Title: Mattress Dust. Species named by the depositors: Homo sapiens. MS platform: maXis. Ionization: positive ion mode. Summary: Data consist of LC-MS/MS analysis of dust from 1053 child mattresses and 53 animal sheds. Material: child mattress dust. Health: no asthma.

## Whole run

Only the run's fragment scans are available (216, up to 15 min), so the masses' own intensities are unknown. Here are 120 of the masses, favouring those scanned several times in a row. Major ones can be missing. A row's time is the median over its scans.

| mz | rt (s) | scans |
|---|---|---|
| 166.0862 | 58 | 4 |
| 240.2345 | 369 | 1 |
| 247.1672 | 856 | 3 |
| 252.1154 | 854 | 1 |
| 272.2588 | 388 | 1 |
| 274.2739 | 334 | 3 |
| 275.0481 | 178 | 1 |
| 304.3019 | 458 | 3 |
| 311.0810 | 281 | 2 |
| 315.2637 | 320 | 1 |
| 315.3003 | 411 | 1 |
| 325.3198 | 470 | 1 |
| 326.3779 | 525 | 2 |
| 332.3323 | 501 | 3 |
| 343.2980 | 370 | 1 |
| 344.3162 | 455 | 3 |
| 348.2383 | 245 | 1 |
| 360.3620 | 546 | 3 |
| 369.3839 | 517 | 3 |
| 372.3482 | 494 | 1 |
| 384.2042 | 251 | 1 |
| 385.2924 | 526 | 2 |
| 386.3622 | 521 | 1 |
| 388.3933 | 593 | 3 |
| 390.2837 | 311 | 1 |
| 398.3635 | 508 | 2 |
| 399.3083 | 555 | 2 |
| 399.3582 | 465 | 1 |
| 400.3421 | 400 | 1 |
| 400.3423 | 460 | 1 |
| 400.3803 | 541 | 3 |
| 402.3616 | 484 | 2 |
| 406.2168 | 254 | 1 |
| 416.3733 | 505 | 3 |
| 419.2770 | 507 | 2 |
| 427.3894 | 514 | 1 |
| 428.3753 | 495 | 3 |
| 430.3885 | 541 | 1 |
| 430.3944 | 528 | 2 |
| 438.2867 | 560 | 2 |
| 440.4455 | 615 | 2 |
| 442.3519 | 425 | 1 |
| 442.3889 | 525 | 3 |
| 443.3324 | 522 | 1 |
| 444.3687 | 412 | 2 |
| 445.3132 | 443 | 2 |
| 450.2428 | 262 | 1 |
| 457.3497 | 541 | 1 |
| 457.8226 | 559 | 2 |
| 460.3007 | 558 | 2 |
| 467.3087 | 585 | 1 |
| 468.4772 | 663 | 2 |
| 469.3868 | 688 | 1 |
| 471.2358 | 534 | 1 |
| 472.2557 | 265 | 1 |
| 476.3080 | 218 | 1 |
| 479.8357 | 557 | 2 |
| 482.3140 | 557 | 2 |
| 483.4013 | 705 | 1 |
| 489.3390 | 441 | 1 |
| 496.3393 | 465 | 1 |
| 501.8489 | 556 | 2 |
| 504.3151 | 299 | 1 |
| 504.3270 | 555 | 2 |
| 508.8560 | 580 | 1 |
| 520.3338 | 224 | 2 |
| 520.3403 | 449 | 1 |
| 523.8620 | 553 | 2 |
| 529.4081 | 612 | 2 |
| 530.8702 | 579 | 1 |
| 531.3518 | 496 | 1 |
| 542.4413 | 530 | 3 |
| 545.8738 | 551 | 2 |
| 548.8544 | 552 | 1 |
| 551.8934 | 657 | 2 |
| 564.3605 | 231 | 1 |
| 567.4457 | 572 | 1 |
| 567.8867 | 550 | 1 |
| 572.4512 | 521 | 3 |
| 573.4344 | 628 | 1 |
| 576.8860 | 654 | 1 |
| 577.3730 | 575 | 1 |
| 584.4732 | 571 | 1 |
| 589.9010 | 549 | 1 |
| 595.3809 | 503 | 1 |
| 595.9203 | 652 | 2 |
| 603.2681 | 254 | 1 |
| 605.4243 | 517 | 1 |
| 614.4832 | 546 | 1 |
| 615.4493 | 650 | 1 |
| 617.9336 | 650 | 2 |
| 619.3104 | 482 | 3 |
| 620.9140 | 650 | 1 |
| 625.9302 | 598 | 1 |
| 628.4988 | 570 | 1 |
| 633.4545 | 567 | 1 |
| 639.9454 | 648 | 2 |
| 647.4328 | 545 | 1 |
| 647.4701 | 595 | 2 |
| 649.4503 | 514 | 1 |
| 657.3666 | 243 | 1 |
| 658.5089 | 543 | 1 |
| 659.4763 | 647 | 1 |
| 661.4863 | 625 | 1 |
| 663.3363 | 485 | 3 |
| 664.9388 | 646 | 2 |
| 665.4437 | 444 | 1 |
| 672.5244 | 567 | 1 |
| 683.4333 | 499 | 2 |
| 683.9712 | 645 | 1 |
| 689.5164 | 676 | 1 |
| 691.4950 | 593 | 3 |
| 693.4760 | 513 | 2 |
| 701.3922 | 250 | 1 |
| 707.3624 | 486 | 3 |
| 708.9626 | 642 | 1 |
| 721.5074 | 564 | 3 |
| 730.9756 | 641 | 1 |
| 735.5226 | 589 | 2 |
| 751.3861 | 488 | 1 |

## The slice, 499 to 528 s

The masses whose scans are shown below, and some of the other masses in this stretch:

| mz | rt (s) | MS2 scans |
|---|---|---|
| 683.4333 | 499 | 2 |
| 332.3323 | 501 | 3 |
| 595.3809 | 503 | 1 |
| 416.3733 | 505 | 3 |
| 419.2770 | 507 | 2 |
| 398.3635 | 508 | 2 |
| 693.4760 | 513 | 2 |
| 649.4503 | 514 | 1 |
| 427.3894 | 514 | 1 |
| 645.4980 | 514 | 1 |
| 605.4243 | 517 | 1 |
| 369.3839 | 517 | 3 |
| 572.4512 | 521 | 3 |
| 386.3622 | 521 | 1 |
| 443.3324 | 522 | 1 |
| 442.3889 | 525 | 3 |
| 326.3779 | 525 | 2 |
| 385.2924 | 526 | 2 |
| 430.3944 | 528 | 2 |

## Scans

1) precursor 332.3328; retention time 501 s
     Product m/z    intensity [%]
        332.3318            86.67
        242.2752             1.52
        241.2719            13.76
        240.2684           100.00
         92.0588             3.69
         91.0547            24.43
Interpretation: [M]+ of C23H42N; a weak lead is dodecyl-[(4-ethylphenyl)methyl]-dimethylazanium, CCCCCCCCCCCC[N+](C)(C)Cc1ccc(CC)cc1 or something close to it. This scan alone may not settle the call. Confidence 0.54.

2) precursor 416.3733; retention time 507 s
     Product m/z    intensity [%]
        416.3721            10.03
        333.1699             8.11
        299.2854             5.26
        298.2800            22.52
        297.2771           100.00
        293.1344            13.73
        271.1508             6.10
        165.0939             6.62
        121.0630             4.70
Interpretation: Composition C24H50NO4+; not identified further. This scan alone may not settle the call. Confidence 0.97.

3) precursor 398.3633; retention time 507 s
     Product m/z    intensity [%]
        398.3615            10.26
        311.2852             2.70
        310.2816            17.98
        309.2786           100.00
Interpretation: [M]+ of C24H48NO3; a weak lead is CCCCCCCCC=CCCCCCCCC(=O)OCC[N+](C)(C)CCO or something close to it. Confidence 0.58. Likely class: Fatty Acyls.

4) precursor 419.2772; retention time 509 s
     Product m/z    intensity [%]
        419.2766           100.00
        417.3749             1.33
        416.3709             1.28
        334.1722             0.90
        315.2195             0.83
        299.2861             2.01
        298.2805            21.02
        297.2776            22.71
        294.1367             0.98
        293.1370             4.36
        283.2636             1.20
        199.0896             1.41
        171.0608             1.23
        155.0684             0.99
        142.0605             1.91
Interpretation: Best ion formula, uncertain: C23H40NaO5+. Another ion of the same compound would help confirm this. Confidence 0.62.

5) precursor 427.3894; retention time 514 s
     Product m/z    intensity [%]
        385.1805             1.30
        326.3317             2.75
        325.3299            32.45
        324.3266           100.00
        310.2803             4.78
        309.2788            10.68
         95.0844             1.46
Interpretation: Assigned product ions: 324.3266 C21H42NO+, 309.2788 C20H37O2+. [M+H]+ of C25H50N2O3; a weak lead is carboxymethyl-dimethyl-[3-(octadecanoylamino)propyl]azanium, CCCCCCCCCCCCCCCCCC(=O)NCCC[N+](C)(C)CC(=O)[O-] or something close to it. Confidence 0.68.

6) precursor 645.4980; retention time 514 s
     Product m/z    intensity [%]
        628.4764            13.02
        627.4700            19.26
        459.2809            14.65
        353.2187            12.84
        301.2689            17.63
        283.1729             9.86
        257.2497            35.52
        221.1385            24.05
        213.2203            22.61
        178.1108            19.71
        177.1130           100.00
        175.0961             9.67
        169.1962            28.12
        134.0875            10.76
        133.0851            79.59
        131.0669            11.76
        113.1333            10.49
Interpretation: Losses from the precursor: NH3 to 628.4764. Low-mass fragments fit 169.1962 C12H25+, 113.1333 C8H17+.

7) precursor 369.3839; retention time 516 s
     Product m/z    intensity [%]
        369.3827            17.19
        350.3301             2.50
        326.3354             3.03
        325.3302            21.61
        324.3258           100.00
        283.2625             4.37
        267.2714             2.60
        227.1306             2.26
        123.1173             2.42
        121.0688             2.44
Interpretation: Losses from the precursor: C2H7N to 324.3258. [M+H]+ of C23H48N2O; probably Stearamidopropyl dimethylamine, CCCCCCCCCCCCCCCCCC(=O)NCCCN(C)C or a near isomer. Confidence 0.80. Likely class: Fatty Acyls.

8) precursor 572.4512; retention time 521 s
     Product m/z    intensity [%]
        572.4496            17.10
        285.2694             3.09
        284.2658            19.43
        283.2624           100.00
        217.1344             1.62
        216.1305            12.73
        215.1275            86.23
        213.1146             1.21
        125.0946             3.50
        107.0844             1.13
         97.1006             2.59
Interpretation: Assigned product ions: 283.2624 C18H35O2+, 215.1275 C11H19O4+. Best ion formula, uncertain: C32H62NO7+. Confidence 0.67.
Ranked candidates for C32H62NO7 [M]+:
- CCCCCCCCCCCCCCCC(=O)OCC[N+](C)(CCO)CCOC(=O)CCCCCCCC(=O)O (in silico): 0.14
- other: 0.86

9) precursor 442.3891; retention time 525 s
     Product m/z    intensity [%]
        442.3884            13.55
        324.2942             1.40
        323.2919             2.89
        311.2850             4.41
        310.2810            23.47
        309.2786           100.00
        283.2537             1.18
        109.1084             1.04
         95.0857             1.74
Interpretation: Best ion formula, uncertain: C26H52NO4+. This scan alone may not settle the call. Confidence 0.87.

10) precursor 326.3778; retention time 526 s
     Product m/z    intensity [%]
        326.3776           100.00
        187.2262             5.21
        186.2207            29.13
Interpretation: [M]+ of C22H48N: Didecyl-dimethylammonium, CCCCCCCCCC[N+](C)(C)CCCCCCCCCC, or an isomer much like it. Confidence 0.96. Likely class: Organonitrogen compounds.

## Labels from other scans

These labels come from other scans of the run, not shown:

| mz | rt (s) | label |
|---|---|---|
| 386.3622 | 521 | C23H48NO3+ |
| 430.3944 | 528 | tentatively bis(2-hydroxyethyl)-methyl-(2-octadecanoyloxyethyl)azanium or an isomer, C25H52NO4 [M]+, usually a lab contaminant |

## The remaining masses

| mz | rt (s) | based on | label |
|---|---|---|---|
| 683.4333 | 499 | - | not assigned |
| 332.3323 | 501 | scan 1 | tentatively dodecyl-[(4-ethylphenyl)methyl]-dimethylazanium or an isomer, C23H42N [M]+, usually a lab contaminant |
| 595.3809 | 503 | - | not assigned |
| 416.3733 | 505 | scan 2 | probably C24H50NO4+ |
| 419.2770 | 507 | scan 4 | tentatively C23H40NaO5+ |
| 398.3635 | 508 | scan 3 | tentatively CCCCCCCCC=CCCCCCCCC(=O)OCC[N+](C)(C)CCO or an isomer, C24H48NO3 [M]+, usually a lab contaminant |
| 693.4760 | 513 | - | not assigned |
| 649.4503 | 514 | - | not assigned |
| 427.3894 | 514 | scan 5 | tentatively carboxymethyl-dimethyl-[3-(octadecanoylamino)propyl]azanium or an isomer, C25H50N2O3 [M+H]+, usually a lab contaminant |
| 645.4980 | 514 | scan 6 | not assigned |
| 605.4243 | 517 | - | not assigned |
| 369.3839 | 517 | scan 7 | likely Stearamidopropyl dimethylamine or an isomer, C23H48N2O [M+H]+, usually a lab contaminant |
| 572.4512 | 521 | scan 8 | tentatively C32H62NO7+ |
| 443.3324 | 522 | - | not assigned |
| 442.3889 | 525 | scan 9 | tentatively C26H52NO4+ |
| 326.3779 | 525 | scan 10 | Didecyl-dimethylammonium or an isomer, C22H48N [M]+, usually a lab contaminant |
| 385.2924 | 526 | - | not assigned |